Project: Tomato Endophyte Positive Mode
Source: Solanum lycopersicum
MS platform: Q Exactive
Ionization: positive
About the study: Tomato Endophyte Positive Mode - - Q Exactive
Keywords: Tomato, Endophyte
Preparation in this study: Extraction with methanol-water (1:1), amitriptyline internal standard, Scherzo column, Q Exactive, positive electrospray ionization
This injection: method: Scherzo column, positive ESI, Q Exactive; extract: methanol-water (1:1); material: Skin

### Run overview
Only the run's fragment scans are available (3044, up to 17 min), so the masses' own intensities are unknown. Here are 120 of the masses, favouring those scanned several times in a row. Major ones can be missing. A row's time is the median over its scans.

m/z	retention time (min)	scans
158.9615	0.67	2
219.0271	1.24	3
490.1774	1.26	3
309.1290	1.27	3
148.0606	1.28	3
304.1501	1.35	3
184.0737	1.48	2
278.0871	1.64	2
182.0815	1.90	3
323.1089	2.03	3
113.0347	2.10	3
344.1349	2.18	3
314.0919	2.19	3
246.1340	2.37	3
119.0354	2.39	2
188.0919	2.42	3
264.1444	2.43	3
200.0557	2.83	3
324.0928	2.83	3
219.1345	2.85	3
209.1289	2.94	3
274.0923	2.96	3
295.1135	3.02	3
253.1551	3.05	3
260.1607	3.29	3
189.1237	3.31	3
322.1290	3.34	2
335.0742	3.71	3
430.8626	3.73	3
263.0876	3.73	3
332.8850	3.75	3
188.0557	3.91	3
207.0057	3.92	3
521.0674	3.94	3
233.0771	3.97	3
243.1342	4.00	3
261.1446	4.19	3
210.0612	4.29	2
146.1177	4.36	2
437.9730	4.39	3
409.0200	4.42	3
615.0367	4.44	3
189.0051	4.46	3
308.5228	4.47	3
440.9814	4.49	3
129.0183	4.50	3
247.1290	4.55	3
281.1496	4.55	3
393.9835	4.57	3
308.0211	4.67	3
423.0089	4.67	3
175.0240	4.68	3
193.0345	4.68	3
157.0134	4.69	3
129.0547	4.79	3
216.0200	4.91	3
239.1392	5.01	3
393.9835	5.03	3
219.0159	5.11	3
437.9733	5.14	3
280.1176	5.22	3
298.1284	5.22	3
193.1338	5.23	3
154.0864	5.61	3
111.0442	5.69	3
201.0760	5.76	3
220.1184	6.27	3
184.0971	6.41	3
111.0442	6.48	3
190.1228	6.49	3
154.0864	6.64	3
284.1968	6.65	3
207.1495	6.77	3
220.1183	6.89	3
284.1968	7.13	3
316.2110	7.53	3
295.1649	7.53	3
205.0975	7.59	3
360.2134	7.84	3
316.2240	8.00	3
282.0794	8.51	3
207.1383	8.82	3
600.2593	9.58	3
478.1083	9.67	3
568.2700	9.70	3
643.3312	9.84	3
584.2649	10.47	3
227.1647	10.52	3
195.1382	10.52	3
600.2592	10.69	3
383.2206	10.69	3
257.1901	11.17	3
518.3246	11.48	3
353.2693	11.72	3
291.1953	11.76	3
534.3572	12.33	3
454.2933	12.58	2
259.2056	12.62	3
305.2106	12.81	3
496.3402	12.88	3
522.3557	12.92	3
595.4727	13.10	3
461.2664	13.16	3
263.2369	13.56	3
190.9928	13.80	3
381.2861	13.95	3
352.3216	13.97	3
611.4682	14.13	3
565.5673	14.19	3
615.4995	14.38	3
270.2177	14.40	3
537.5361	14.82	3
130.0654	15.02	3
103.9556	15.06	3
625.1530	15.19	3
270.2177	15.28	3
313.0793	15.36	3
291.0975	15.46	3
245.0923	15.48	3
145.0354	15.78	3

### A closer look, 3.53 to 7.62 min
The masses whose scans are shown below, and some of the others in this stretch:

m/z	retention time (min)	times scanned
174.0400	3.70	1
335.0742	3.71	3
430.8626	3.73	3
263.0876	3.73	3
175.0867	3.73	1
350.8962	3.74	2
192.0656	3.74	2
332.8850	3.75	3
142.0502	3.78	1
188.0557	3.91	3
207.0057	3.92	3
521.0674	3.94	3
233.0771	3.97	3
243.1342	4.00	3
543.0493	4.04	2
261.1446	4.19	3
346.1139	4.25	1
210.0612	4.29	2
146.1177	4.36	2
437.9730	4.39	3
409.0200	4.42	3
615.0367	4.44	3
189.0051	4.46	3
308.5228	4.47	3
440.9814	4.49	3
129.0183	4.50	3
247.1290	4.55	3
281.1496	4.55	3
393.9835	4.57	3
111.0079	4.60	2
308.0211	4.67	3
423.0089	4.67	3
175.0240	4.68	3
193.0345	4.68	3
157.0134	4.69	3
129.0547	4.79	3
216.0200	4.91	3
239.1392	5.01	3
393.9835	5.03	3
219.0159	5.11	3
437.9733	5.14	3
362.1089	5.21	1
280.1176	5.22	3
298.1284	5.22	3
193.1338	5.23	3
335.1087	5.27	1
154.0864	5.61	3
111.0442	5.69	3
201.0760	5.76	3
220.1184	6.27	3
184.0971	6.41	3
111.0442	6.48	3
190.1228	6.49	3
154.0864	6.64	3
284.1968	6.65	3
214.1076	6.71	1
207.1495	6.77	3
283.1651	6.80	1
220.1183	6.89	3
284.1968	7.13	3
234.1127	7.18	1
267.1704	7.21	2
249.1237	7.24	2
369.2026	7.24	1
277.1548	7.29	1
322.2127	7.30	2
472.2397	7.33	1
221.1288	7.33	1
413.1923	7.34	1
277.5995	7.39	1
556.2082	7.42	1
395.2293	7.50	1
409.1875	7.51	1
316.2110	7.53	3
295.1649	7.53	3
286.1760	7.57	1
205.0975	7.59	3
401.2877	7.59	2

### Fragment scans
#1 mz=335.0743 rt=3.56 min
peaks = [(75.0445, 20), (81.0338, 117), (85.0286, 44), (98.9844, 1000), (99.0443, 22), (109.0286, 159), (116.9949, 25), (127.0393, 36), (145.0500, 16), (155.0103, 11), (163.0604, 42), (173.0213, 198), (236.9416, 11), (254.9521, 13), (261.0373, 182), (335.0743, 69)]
C9H20O11P+; most likely C9H19O11P as [M+H]+. No structure assigned. (p = 1.00). Likely class: Glycerophospholipids.
Assigned peaks:
- m/z 335.0743 C9H20O11P+ precursor
- m/z 261.0373 C6H14O9P+
- m/z 173.0213 C3H10O6P+
- m/z 163.0604 C6H11O5+
- m/z 109.0286 C6H5O2+
- m/z 98.9844 H4O4P+
- m/z 85.0286 C4H5O2+
- m/z 81.0338 C5H5O+
Chance of each structure for C9H19O11P [M+H]+:
- 39% Glycerylphosphoinositol, O=P(O)(OCC(O)CO)OC1C(O)C(O)C(O)C(O)C1O
- 4% O=P(O)(OCC(O)CO)OC1OC(CO)C(O)C(O)C1O
- 3% O=P(O)(OC(CO)CO)OC1C(O)C(O)C(O)C(O)C1O (in silico)
- 54% not listed

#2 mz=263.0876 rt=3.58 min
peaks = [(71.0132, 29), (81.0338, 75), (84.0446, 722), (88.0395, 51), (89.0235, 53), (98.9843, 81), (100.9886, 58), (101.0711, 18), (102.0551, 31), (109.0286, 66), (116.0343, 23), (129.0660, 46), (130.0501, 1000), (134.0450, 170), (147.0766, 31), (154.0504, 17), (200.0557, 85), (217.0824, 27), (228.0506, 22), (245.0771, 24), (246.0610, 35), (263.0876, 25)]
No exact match. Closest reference: .gamma.-Glutamyl-L-glutamic Acid, NC(CCC(=O)NC(CCC(=O)O)C(=O)O)C(=O)O ([M+H]+ 277.1030), shifted by -14.0157 (-CH2). So [M+H]+ of C9H14N2O7. The link is tentative.
Assigned peaks:
- m/z 263.0876 C9H15N2O7+ precursor
- m/z 246.0610 C9H12NO7+
- m/z 245.0771 C9H13N2O6+
- m/z 228.0506 C9H10NO6+
- m/z 200.0557 C8H10NO5+
- m/z 154.0504 C7H8NO3+
- m/z 147.0766 C5H11N2O3+
- m/z 134.0450 C4H8NO4+
- m/z 130.0501 C5H8NO3+
- m/z 116.0343 C4H6NO3+
- m/z 109.0286 C6H5O2+
- m/z 102.0551 C4H8NO2+
- m/z 88.0395 C3H6NO2+
- m/z 84.0446 C4H6NO+
- m/z 71.0132 C3H3O2+

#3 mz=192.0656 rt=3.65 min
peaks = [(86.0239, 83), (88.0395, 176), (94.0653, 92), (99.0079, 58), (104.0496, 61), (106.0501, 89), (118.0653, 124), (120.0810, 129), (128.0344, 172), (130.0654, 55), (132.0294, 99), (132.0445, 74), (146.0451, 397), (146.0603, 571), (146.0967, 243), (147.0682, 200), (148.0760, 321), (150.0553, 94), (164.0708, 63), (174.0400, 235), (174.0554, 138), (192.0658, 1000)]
C10H10NO3+; most likely C10H9NO3 as [M+H]+. No structure assigned. (p = 0.85).
Assigned peaks:
- m/z 192.0658 C10H10NO3+ precursor
- m/z 174.0554 C10H8NO2+
- m/z 164.0708 C9H10NO2+
- m/z 150.0553 C8H8NO2+
- m/z 148.0760 C9H10NO+
- m/z 147.0682 C9H9NO+•
- m/z 146.0603 C9H8NO+
- m/z 132.0445 C8H6NO+
- m/z 130.0654 C9H8N+
- m/z 128.0344 C5H6NO3+
- m/z 120.0810 C8H10N+
- m/z 118.0653 C8H8N+
- m/z 104.0496 C7H6N+
- m/z 99.0079 C4H3O3+
- m/z 94.0653 C6H8N+
- m/z 88.0395 C3H6NO2+
- m/z 86.0239 C3H4NO2+
Chance of each structure for C10H9NO3 [M+H]+:
- 16% 5-hydroxyindole-3-acetic acid, O=C(O)Cc1c[nH]c2ccc(O)cc12
- 3% 8-oxo-5,8a-dihydro-1H-quinoline-2-carboxylic acid, O=C(O)C1=CC=C2CC=CC(=O)C2N1
- 3% (2-oxo-2,3-dihydro-1H-indol-3-yl)acetic acid, O=C(O)CC1C(O)=Nc2ccccc21
- 78% not listed

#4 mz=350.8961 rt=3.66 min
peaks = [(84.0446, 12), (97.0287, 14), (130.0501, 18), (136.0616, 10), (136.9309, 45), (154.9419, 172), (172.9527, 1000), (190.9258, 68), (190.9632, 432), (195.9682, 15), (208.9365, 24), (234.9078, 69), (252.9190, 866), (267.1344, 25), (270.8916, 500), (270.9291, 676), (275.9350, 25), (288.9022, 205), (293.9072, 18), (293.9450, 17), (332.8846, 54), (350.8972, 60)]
Reads as inorganic or metal-containing ion. (p = 0.80)

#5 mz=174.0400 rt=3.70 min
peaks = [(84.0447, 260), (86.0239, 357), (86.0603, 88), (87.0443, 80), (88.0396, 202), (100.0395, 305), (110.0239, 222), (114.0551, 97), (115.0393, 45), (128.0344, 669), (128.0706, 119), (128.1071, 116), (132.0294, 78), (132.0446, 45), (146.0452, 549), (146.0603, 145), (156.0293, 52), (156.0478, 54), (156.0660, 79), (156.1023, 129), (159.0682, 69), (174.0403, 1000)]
Composition C6H8NO5+; not identified further. (p = 1.00).
Assigned peaks:
- m/z 174.0403 C6H8NO5+ precursor
- m/z 156.0293 C6H6NO4+
- m/z 146.0452 C5H8NO4+
- m/z 132.0294 C4H6NO4+
- m/z 128.0344 C5H6NO3+
- m/z 115.0393 C5H7O3+
- m/z 110.0239 C5H4NO2+
- m/z 100.0395 C4H6NO2+
- m/z 88.0396 C3H6NO2+
- m/z 87.0443 C4H7O2+
- m/z 86.0603 C4H8NO+
- m/z 86.0239 C3H4NO2+
- m/z 84.0447 C4H6NO+

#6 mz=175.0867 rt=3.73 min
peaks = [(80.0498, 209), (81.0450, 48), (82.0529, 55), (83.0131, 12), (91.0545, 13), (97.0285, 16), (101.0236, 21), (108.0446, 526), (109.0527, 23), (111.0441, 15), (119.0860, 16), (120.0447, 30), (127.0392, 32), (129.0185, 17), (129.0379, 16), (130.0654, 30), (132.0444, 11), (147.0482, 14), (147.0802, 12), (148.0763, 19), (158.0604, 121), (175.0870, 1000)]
C10H11N2O+; most likely C10H10N2O as [M+H]+. No structure assigned. (p = 0.95).
Assigned peaks:
- m/z 175.0870 C10H11N2O+ precursor
- m/z 158.0604 C10H8NO+
- m/z 130.0654 C9H8N+
- m/z 120.0447 C7H6NO+
- m/z 108.0446 C6H6NO+
- m/z 81.0450 C4H5N2+
- m/z 80.0498 C5H6N+

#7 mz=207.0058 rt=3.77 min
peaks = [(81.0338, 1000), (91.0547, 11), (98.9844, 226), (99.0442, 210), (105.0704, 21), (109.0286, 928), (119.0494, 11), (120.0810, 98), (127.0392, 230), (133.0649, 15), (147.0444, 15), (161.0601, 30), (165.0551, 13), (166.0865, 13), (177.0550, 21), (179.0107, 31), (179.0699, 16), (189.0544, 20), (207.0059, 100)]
Composition C6H8O6P+; not identified further. (p = 1.00).
Assigned peaks:
- m/z 207.0059 C6H8O6P+ precursor
- m/z 127.0392 C6H7O3+
- m/z 109.0286 C6H5O2+
- m/z 99.0442 C5H7O2+
- m/z 98.9844 H4O4P+
- m/z 81.0338 C5H5O+

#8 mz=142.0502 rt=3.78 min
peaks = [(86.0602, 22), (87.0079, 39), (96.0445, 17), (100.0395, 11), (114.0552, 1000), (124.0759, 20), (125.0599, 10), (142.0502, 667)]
Ion formula probably C6H8NO3+. (p = 0.66).
Assigned peaks:
- m/z 142.0502 C6H8NO3+ precursor
- m/z 114.0552 C5H8NO2+

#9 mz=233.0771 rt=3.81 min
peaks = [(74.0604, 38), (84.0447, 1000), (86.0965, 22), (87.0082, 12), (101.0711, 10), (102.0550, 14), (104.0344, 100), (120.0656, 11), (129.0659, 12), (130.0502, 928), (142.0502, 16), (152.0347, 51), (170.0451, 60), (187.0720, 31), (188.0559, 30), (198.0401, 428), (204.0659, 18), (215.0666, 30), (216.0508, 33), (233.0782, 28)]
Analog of Aceglutamide (CC(=O)NC(CCC(N)=O)C(=O)O); mass difference +43.9898, +CO2. That gives C8H12N2O6 ([M+H]+). The formula is firmer than the structure.
Assigned peaks:
- m/z 233.0782 C8H13N2O6+ precursor
- m/z 216.0508 C8H10NO6+
- m/z 215.0666 C8H11N2O5+
- m/z 188.0559 C7H10NO5+
- m/z 187.0720 C7H11N2O4+
- m/z 130.0502 C5H8NO3+
- m/z 129.0659 C5H9N2O2+
- m/z 104.0344 C3H6NO3+
- m/z 102.0550 C4H8NO2+
- m/z 101.0711 C4H9N2O+
- m/z 84.0447 C4H6NO+

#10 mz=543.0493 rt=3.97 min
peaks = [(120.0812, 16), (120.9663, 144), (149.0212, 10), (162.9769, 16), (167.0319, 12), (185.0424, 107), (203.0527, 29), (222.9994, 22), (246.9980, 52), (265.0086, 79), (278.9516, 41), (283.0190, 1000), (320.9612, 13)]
Composition C12H26NaO18P2+; not identified further. (p = 0.98).
Assigned peaks:
- m/z 283.0190 C6H13NaO9P+
- m/z 265.0086 C6H11NaO8P+
- m/z 185.0424 C6H10NaO5+

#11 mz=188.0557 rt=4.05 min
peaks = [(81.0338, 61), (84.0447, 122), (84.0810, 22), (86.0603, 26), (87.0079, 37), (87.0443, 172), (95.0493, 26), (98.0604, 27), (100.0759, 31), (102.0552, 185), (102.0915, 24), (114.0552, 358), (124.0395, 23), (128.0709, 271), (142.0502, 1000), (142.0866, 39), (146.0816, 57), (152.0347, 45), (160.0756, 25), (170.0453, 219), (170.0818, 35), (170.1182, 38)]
Composition C7H10NO5+; not identified further. (p = 0.99). Likely class: Carboxylic acids and derivatives.
Assigned peaks:
- m/z 170.0453 C7H8NO4+
- m/z 152.0347 C7H6NO3+
- m/z 142.0502 C6H8NO3+
- m/z 114.0552 C5H8NO2+
- m/z 102.0552 C4H8NO2+
- m/z 87.0443 C4H7O2+
- m/z 84.0447 C4H6NO+
- m/z 81.0338 C5H5O+
Chance of each structure for C7H9NO5 [M+H]+:
- 22% Macpca, O=C(O)CC(=O)NC1(C(=O)O)CC1
- 78% not listed

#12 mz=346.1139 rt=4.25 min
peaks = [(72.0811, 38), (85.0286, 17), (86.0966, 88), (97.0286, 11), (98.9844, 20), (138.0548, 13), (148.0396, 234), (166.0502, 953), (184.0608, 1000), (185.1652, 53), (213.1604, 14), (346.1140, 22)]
Composition C14H20NO9+; not identified further. (p = 1.00).
Assigned peaks:
- m/z 346.1140 C14H20NO9+ precursor
- m/z 184.0608 C8H10NO4+
- m/z 166.0502 C8H8NO3+
- m/z 148.0396 C8H6NO2+
- m/z 86.0966 C5H12N+

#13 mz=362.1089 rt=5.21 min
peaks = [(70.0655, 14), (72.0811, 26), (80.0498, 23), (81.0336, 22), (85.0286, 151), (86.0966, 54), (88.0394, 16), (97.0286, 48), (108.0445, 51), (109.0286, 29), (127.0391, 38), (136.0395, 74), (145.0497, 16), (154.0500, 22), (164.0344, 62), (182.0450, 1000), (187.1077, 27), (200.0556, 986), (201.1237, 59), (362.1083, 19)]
Composition C14H20NO10+; not identified further. (p = 1.00).
Assigned peaks:
- m/z 362.1083 C14H20NO10+ precursor
- m/z 200.0556 C8H10NO5+
- m/z 182.0450 C8H8NO4+
- m/z 164.0344 C8H6NO3+
- m/z 136.0395 C7H6NO2+
- m/z 108.0445 C6H6NO+
- m/z 97.0286 C5H5O2+
- m/z 86.0966 C5H12N+
- m/z 85.0286 C4H5O2+

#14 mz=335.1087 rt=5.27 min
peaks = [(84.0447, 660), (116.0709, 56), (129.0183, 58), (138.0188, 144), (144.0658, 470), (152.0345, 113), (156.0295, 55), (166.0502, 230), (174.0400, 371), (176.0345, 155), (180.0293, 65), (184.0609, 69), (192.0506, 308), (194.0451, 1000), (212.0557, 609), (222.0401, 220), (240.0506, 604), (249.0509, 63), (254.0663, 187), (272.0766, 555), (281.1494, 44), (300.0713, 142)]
Ion formula probably C12H19N2O9+. (p = 0.85).
Assigned peaks:
- m/z 300.0713 C12H14NO8+
- m/z 272.0766 C11H14NO7+
- m/z 254.0663 C11H12NO6+
- m/z 249.0509 C11H9N2O5+
- m/z 240.0506 C10H10NO6+
- m/z 222.0401 C10H8NO5+
- m/z 212.0557 C9H10NO5+
- m/z 194.0451 C9H8NO4+
- m/z 192.0506 C6H10NO6+
- m/z 184.0609 C8H10NO4+
- m/z 180.0293 C8H6NO4+
- m/z 176.0345 C9H6NO3+
- m/z 174.0400 C6H8NO5+
- m/z 166.0502 C8H8NO3+
- m/z 156.0295 C6H6NO4+
- m/z 152.0345 C7H6NO3+
- m/z 144.0658 C6H10NO3+
- m/z 138.0188 C6H4NO3+
- m/z 129.0183 C5H5O4+
- m/z 116.0709 C5H10NO2+
- m/z 84.0447 C4H6NO+

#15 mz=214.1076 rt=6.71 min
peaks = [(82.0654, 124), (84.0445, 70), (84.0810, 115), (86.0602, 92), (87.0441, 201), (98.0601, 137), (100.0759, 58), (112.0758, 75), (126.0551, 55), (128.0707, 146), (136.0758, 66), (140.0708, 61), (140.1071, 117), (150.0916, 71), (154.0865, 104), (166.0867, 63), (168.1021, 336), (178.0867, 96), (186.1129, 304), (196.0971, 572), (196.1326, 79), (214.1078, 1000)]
Composition C10H16NO4+; not identified further. (p = 1.00).
Assigned peaks:
- m/z 214.1078 C10H16NO4+ precursor
- m/z 196.0971 C10H14NO3+
- m/z 186.1129 C9H16NO3+
- m/z 178.0867 C10H12NO2+
- m/z 168.1021 C9H14NO2+
- m/z 166.0867 C9H12NO2+
- m/z 154.0865 C8H12NO2+
- m/z 150.0916 C9H12NO+
- m/z 140.1071 C8H14NO+
- m/z 140.0708 C7H10NO2+
- m/z 136.0758 C8H10NO+
- m/z 128.0707 C6H10NO2+
- m/z 126.0551 C6H8NO2+
- m/z 112.0758 C6H10NO+
- m/z 100.0759 C5H10NO+
- m/z 98.0601 C5H8NO+
- m/z 87.0441 C4H7O2+
- m/z 86.0602 C4H8NO+
- m/z 84.0810 C5H10N+
- m/z 84.0445 C4H6NO+
- m/z 82.0654 C5H8N+

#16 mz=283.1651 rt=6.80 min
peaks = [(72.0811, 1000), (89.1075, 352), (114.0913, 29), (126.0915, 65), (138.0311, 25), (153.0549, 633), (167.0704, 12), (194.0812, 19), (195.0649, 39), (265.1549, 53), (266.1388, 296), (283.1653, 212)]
C14H23N2O4+; most likely C14H22N2O4 as [M+H]+. No structure assigned. (p = 1.00). Likely class: Phenols.
Assigned peaks:
- m/z 283.1653 C14H23N2O4+ precursor
- m/z 266.1388 C14H20NO4+
- m/z 265.1549 C14H21N2O3+
- m/z 153.0549 C8H9O3+
- m/z 126.0915 C7H12NO+
- m/z 89.1075 C4H13N2+
- m/z 72.0811 C4H10N+

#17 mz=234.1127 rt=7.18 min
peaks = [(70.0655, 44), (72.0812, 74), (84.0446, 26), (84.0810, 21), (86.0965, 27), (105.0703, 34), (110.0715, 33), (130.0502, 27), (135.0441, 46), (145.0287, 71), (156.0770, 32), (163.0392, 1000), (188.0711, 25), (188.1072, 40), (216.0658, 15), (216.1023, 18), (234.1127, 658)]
Composition C13H16NO3+; not identified further. (p = 0.98). Likely class: Cinnamic acids and derivatives.
Assigned peaks:
- m/z 234.1127 C13H16NO3+ precursor
- m/z 163.0392 C9H7O3+
- m/z 145.0287 C9H5O2+
- m/z 135.0441 C8H7O2+
- m/z 72.0812 C4H10N+
- m/z 70.0655 C4H8N+

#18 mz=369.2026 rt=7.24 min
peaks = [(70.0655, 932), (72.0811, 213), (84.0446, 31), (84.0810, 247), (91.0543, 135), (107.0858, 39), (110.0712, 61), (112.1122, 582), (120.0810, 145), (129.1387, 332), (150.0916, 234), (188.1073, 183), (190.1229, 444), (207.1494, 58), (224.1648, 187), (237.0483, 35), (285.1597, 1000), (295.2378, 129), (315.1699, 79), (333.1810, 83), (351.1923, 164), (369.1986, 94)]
C18H29N2O6+; most likely C18H28N2O6 as [M+H]+. No structure assigned. (p = 0.89). Likely class: Benzene and substituted derivatives.
Assigned peaks:
- m/z 369.1986 C18H29N2O6+ precursor
- m/z 351.1923 C18H27N2O5+
- m/z 333.1810 C18H25N2O4+
- m/z 315.1699 C18H23N2O3+
- m/z 285.1597 C17H21N2O2+
- m/z 224.1648 C13H22NO2+
- m/z 207.1494 C12H19N2O+
- m/z 190.1229 C12H16NO+
- m/z 188.1073 C12H14NO+
- m/z 150.0916 C9H12NO+
- m/z 129.1387 C7H17N2+
- m/z 120.0810 C8H10N+
- m/z 112.1122 C7H14N+
- m/z 91.0543 C7H7+
- m/z 84.0810 C5H10N+
- m/z 72.0811 C4H10N+
- m/z 70.0655 C4H8N+
Chance of each structure for C18H28N2O6 [M+H]+:
- 20% O=C(Cc1ccccc1)NCCCCNCC(=O)C(O)C(O)C(O)CO (in silico)
- 80% not listed

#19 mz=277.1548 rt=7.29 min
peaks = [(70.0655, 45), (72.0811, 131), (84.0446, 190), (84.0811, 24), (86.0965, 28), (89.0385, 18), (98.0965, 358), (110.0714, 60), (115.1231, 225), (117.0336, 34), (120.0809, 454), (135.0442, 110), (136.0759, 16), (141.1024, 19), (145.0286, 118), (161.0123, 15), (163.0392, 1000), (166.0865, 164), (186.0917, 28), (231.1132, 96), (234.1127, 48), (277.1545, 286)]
Ion formula probably C15H21N2O3+. (p = 0.81).
Assigned peaks:
- m/z 277.1545 C15H21N2O3+ precursor
- m/z 234.1127 C13H16NO3+
- m/z 231.1132 C13H15N2O2+
- m/z 166.0865 C9H12NO2+
- m/z 163.0392 C9H7O3+
- m/z 145.0286 C9H5O2+
- m/z 135.0442 C8H7O2+
- m/z 120.0809 C8H10N+
- m/z 115.1231 C6H15N2+
- m/z 98.0965 C6H12N+
- m/z 84.0446 C4H6NO+
- m/z 72.0811 C4H10N+
- m/z 70.0655 C4H8N+
Chance of each structure for C15H20N2O3 [M+H]+:
- 12% CN1CCC(NC(=O)C=Cc2ccc(O)c(O)c2)CC1 (in silico)
- 88% not listed

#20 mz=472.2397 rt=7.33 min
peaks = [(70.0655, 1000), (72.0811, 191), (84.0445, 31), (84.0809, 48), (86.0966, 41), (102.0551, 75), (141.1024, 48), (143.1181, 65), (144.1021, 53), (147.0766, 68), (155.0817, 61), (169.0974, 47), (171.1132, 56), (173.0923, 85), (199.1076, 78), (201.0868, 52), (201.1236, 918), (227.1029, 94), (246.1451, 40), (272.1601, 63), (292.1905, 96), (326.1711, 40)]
C20H34N5O8+; most likely C20H33N5O8 as [M+H]+. No structure assigned. (p = 0.93). Likely class: Polypeptides.
Assigned peaks:
- m/z 292.1905 C17H26NO3+
- m/z 272.1601 C12H22N3O4+
- m/z 227.1029 C10H15N2O4+
- m/z 201.1236 C9H17N2O3+
- m/z 201.0868 C8H13N2O4+
- m/z 199.1076 C9H15N2O3+
- m/z 173.0923 C7H13N2O3+
- m/z 171.1132 C8H15N2O2+
- m/z 169.0974 C8H13N2O2+
- m/z 155.0817 C7H11N2O2+
- m/z 147.0766 C5H11N2O3+
- m/z 144.1021 C7H14NO2+
- m/z 143.1181 C7H15N2O+
- m/z 141.1024 C7H13N2O+
- m/z 102.0551 C4H8NO2+
- m/z 86.0966 C5H12N+
- m/z 84.0809 C5H10N+
- m/z 72.0811 C4H10N+
- m/z 70.0655 C4H8N+

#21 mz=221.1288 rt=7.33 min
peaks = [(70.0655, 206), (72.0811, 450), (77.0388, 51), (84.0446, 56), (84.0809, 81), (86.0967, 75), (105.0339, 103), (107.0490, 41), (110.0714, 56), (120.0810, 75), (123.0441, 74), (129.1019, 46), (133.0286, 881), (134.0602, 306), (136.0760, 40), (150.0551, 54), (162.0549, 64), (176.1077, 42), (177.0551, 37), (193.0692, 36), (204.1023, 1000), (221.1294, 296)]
Composition C12H17N2O2+; not identified further. (p = 0.99).
Assigned peaks:
- m/z 221.1294 C12H17N2O2+ precursor
- m/z 204.1023 C12H14NO2+
- m/z 176.1077 C11H14NO+
- m/z 162.0549 C9H8NO2+
- m/z 150.0551 C8H8NO2+
- m/z 136.0760 C8H10NO+
- m/z 134.0602 C8H8NO+
- m/z 133.0286 C8H5O2+
- m/z 129.1019 C6H13N2O+
- m/z 123.0441 C7H7O2+
- m/z 120.0810 C8H10N+
- m/z 107.0490 C7H7O+
- m/z 105.0339 C7H5O+
- m/z 86.0967 C5H12N+
- m/z 84.0809 C5H10N+
- m/z 84.0446 C4H6NO+
- m/z 77.0388 C6H5+
- m/z 72.0811 C4H10N+
- m/z 70.0655 C4H8N+

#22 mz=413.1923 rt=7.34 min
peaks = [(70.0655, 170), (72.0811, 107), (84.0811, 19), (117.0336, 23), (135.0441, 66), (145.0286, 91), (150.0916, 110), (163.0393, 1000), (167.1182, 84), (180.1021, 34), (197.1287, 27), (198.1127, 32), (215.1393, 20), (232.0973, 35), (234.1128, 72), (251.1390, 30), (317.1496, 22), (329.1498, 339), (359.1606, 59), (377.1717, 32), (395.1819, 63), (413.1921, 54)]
C19H29N2O8+; most likely C19H28N2O8 as [M+H]+. No structure assigned. (p = 0.97).
Assigned peaks:
- m/z 413.1921 C19H29N2O8+ precursor
- m/z 395.1819 C19H27N2O7+
- m/z 359.1606 C19H23N2O5+
- m/z 329.1498 C18H21N2O4+
- m/z 234.1128 C13H16NO3+
- m/z 167.1182 C9H15N2O+
- m/z 163.0393 C9H7O3+
- m/z 150.0916 C9H12NO+
- m/z 145.0286 C9H5O2+
- m/z 135.0441 C8H7O2+
- m/z 72.0811 C4H10N+
- m/z 70.0655 C4H8N+
Chance of each structure for C19H28N2O8 [M+H]+:
- 17% O=C(C=Cc1ccc(O)c(O)c1)NCCCCNCC(=O)C(O)C(O)C(O)CO (in silico)
- 83% not listed

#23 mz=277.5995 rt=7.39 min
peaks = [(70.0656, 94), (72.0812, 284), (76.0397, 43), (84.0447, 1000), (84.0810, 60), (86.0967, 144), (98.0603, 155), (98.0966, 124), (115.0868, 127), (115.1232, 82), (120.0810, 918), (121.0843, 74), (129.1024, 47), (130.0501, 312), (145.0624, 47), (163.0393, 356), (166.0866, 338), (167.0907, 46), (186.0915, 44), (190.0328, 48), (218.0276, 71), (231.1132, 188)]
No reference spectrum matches. No formula scored well. By mass alone: 72.0812 C4H10N+, 70.0656 C4H8N+.

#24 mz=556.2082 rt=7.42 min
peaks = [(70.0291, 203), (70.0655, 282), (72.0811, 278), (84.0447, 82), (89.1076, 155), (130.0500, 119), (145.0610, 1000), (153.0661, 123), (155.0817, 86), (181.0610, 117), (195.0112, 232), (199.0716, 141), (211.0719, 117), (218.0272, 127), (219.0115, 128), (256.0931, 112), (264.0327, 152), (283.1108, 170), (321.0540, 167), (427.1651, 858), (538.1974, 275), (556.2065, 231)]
C23H34N5O9S+; most likely C23H33N5O9S as [M+H]+. No structure assigned. (p = 0.91). Likely class: Carboxylic acids and derivatives.
Assigned peaks:
- m/z 556.2065 C23H34N5O9S+ precursor
- m/z 538.1974 C23H32N5O8S+
- m/z 427.1651 C18H27N4O6S+
- m/z 321.0540 C14H13N2O5S+
- m/z 264.0327 C12H10NO4S+
- m/z 256.0931 C10H14N3O5+
- m/z 219.0115 C11H7O3S+
- m/z 218.0272 C11H8NO2S+
- m/z 211.0719 C9H11N2O4+
- m/z 199.0716 C8H11N2O4+
- m/z 195.0112 C9H7O3S+
- m/z 181.0610 C8H9N2O3+
- m/z 155.0817 C7H11N2O2+
- m/z 153.0661 C7H9N2O2+
- m/z 145.0610 C5H9N2O3+
- m/z 130.0500 C5H8NO3+
- m/z 89.1076 C4H13N2+
- m/z 84.0447 C4H6NO+
- m/z 72.0811 C4H10N+
- m/z 70.0655 C4H8N+
- m/z 70.0291 C3H4NO+

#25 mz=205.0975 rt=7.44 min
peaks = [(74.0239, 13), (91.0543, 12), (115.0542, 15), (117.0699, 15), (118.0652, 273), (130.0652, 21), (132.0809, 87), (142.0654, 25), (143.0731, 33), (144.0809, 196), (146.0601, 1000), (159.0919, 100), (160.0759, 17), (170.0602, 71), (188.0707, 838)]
Tryptophan, C11H12N2O2, [M+H]+, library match (level 2). SMILES NC(Cc1c[nH]c2ccccc12)C(=O)O The isomer O=C(O)CNCc1c[nH]c2ccccc12 fits about as well. Class: Organoheterocyclic compounds > Indoles and derivatives.
Assigned peaks:
- m/z 188.0707 C11H10NO2+
- m/z 170.0602 C11H8NO+
- m/z 160.0759 C10H10NO+
- m/z 159.0919 C10H11N2+
- m/z 146.0601 C9H8NO+
- m/z 144.0809 C10H10N+
- m/z 142.0654 C10H8N+
- m/z 132.0809 C9H10N+
- m/z 130.0652 C9H8N+
- m/z 118.0652 C8H8N+
- m/z 117.0699 C9H9+
- m/z 115.0542 C9H7+
- m/z 91.0543 C7H7+
- m/z 74.0239 C2H4NO2+

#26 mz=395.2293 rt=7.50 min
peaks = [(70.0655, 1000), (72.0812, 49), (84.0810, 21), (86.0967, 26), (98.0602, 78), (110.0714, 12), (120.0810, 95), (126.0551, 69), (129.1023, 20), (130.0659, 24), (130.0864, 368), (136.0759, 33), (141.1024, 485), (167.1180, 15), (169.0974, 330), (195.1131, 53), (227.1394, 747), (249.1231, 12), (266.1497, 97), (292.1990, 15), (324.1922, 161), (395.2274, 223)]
C19H31N4O5+; most likely C19H30N4O5 as [M+H]+. No structure assigned. (p = 1.00). Likely class: Polypeptides.
Assigned peaks:
- m/z 395.2274 C19H31N4O5+ precursor
- m/z 324.1922 C16H26N3O4+
- m/z 266.1497 C13H20N3O3+
- m/z 227.1394 C11H19N2O3+
- m/z 195.1131 C10H15N2O2+
- m/z 169.0974 C8H13N2O2+
- m/z 141.1024 C7H13N2O+
- m/z 130.0864 C6H12NO2+
- m/z 126.0551 C6H8NO2+
- m/z 120.0810 C8H10N+
- m/z 98.0602 C5H8NO+
- m/z 72.0812 C4H10N+
- m/z 70.0655 C4H8N+
Chance of each structure for C19H30N4O5 [M+H]+:
- 14% COC(=O)C1CCCN1C(=O)C1CCCN1C(=O)C1CCCN1C(=O)C(C)N (in silico)
- 86% not listed

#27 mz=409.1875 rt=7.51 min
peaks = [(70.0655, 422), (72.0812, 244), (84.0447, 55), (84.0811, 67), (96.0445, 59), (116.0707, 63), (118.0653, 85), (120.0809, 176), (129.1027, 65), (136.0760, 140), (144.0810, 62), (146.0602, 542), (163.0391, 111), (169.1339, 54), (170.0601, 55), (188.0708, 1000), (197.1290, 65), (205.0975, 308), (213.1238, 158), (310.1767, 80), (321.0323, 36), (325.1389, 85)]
Elutes with scan 25, and together they fit one molecule, C11H12N2O2, as [M+H]+ there and [2M+H]+ here. That would make the ion C22H25N4O4+.
Assigned peaks:
- m/z 213.1238 C10H17N2O3+
- m/z 205.0975 C11H13N2O2+
- m/z 197.1290 C10H17N2O2+
- m/z 188.0708 C11H10NO2+
- m/z 170.0601 C11H8NO+
- m/z 169.1339 C9H17N2O+
- m/z 163.0391 C9H7O3+
- m/z 146.0602 C9H8NO+
- m/z 144.0810 C10H10N+
- m/z 136.0760 C8H10NO+
- m/z 129.1027 C6H13N2O+
- m/z 120.0809 C8H10N+
- m/z 118.0653 C8H8N+
- m/z 116.0707 C5H10NO2+
- m/z 96.0445 C5H6NO+
- m/z 84.0811 C5H10N+
- m/z 84.0447 C4H6NO+
- m/z 72.0812 C4H10N+
- m/z 70.0655 C4H8N+

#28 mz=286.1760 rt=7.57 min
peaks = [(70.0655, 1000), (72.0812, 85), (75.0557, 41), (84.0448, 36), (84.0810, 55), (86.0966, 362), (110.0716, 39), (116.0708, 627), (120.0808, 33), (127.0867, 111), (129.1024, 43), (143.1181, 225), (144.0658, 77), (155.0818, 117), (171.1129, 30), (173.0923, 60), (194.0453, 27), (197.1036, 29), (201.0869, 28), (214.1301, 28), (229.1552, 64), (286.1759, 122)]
C13H24N3O4+; most likely C13H23N3O4 as [M+H]+. No structure assigned. (p = 0.96).
Assigned peaks:
- m/z 286.1759 C13H24N3O4+ precursor
- m/z 229.1552 C11H21N2O3+
- m/z 173.0923 C7H13N2O3+
- m/z 155.0818 C7H11N2O2+
- m/z 144.0658 C6H10NO3+
- m/z 143.1181 C7H15N2O+
- m/z 129.1024 C6H13N2O+
- m/z 127.0867 C6H11N2O+
- m/z 116.0708 C5H10NO2+
- m/z 86.0966 C5H12N+
- m/z 84.0810 C5H10N+
- m/z 75.0557 C2H7N2O+
- m/z 72.0812 C4H10N+
- m/z 70.0655 C4H8N+
Chance of each structure for C13H23N3O4 [M+H]+:
- 15% Gly-Pro-Ile, CCC(C)C(NC(=O)C1CCCN1C(=O)CN)C(=O)O
- 10% Gly-Pro-Leu, CC(C)CC(NC(=O)C1CCCN1C(=O)CN)C(=O)O
- 75% not listed

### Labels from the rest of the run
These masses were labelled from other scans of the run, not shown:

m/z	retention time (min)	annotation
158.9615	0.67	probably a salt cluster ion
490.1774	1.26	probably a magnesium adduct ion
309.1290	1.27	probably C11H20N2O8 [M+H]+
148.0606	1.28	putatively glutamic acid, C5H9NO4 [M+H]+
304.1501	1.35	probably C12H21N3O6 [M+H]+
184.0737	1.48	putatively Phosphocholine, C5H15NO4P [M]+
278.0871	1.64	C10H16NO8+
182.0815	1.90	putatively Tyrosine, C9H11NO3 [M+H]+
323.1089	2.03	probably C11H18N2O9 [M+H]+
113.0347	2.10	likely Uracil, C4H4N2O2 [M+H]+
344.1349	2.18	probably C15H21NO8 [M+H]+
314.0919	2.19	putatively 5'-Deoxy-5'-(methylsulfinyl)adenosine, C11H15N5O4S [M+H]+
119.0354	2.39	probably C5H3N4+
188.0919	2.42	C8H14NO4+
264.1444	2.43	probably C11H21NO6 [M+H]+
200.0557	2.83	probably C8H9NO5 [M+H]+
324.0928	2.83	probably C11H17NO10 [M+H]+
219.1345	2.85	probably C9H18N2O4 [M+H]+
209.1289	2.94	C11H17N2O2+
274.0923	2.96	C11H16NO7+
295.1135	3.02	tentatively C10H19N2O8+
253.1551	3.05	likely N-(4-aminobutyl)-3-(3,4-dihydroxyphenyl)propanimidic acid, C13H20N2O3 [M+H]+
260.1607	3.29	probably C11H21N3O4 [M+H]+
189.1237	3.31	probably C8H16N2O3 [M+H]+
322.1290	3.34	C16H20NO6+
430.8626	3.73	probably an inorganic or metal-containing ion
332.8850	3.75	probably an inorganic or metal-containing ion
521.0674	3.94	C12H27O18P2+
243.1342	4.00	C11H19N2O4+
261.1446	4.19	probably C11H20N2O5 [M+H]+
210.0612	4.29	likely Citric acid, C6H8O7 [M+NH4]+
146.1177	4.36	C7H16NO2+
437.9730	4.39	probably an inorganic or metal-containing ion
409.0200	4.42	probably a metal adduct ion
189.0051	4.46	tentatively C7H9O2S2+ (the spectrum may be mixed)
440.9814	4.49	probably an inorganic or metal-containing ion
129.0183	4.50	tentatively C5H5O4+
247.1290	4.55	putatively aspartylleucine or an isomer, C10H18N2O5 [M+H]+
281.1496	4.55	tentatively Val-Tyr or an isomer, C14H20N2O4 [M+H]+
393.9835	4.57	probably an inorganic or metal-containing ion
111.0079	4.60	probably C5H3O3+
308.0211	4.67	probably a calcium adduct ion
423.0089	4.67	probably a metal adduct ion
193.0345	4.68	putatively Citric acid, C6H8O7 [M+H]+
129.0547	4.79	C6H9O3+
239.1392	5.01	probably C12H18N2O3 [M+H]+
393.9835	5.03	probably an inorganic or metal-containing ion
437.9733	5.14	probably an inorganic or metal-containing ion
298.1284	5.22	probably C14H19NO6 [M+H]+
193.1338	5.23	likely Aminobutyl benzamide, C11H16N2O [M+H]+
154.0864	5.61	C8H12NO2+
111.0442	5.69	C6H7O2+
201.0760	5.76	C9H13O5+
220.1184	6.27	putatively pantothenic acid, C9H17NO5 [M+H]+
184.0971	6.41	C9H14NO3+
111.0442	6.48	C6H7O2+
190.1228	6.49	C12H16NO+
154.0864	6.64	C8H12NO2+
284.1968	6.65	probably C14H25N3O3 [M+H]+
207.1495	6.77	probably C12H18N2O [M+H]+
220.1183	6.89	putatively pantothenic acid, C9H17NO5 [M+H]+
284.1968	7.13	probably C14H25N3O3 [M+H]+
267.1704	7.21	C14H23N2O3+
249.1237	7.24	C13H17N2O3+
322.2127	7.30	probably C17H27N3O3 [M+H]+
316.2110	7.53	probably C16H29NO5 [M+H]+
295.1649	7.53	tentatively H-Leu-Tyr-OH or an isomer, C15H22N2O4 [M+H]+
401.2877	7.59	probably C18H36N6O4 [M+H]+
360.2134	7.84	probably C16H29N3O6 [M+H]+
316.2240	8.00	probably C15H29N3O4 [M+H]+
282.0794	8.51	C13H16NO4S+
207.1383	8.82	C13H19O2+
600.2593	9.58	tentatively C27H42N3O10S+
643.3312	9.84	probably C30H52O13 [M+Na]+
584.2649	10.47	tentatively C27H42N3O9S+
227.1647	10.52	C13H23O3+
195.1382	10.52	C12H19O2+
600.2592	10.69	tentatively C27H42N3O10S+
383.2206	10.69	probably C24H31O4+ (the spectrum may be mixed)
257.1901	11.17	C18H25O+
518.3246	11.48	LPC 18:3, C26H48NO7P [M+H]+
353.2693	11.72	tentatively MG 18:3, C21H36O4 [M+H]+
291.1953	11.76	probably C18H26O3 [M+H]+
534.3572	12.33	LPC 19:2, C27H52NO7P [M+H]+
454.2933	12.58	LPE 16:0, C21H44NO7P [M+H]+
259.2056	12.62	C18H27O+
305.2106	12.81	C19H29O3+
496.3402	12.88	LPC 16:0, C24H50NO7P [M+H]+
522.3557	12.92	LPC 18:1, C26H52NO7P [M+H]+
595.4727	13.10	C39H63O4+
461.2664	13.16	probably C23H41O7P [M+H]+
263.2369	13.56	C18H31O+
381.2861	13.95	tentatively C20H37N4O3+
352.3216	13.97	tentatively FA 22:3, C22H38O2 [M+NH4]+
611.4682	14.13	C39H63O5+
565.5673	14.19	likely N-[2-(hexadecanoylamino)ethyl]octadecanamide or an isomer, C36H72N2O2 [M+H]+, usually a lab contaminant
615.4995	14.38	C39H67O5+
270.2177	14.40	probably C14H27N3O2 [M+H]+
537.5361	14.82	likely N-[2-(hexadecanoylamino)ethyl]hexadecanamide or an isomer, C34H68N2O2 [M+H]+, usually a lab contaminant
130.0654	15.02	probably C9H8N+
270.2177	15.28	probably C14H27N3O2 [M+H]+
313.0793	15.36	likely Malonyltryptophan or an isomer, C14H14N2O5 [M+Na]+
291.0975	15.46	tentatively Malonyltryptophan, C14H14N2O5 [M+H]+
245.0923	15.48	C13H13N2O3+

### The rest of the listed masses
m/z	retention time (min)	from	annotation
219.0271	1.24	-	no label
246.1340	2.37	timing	probably [M+H-H2O]+ of the molecule that gives 264.1444 (C11H21NO6)
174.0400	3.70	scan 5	C6H8NO5+
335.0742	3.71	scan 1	probably C9H19O11P [M+H]+
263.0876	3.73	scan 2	probably C9H14N2O7 [M+H]+
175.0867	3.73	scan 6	probably C10H10N2O [M+H]+
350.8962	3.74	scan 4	probably an inorganic or metal-containing ion
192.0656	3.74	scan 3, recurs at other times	probably C10H9NO3 [M+H]+ (perhaps background, or a peak's tail)
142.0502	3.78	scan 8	tentatively C6H8NO3+
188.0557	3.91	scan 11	C7H10NO5+
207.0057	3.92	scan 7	C6H8O6P+
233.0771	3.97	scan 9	probably C8H12N2O6 [M+H]+
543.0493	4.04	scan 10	C12H26NaO18P2+
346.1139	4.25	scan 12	C14H20NO9+
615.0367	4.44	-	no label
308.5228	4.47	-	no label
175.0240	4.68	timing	probably [M+H-H2O]+ of the molecule that gives 193.0345 (putatively Citric acid)
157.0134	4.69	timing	probably [M+H-2H2O]+ of the molecule that gives 193.0345 (putatively Citric acid)
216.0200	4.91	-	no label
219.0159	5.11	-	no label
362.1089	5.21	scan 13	C14H20NO10+
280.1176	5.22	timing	probably [M+H-H2O]+ of the molecule that gives 298.1284 (C14H19NO6)
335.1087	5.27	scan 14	tentatively C12H19N2O9+
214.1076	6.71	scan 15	C10H16NO4+
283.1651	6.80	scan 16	probably C14H22N2O4 [M+H]+
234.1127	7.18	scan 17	C13H16NO3+
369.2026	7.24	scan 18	probably C18H28N2O6 [M+H]+
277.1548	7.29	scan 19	tentatively C15H21N2O3+
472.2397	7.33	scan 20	probably C20H33N5O8 [M+H]+
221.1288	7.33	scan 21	C12H17N2O2+
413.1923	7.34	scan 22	probably C19H28N2O8 [M+H]+
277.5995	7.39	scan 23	no label
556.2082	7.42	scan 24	probably C23H33N5O9S [M+H]+
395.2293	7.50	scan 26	probably C19H30N4O5 [M+H]+
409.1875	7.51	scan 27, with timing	probably [2M+H]+ of the molecule that gives 205.0975 (putatively Tryptophan or an isomer)
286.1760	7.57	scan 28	probably C13H23N3O4 [M+H]+
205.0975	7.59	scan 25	putatively Tryptophan or an isomer, C11H12N2O2 [M+H]+
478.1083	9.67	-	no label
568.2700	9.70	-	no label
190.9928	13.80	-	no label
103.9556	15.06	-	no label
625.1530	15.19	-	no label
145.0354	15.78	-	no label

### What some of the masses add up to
- At 2.43 min, 2 masses probably come from one molecule, C11H21NO6: 264.1444 [M+H]+ and 246.1340 [M+H-H2O]+.
- At 4.68 min, 3 masses probably come from one molecule, putatively Citric acid (C6H8O7): 193.0345 [M+H]+, 175.0240 [M+H-H2O]+ and 157.0134 [M+H-2H2O]+.
- At 5.22 min, 2 masses probably come from one molecule, C14H19NO6: 298.1284 [M+H]+ and 280.1176 [M+H-H2O]+.
- At 7.59 min, 2 masses probably come from one molecule, putatively Tryptophan or an isomer (C11H12N2O2): 205.0975 [M+H]+ and 409.1875 [2M+H]+.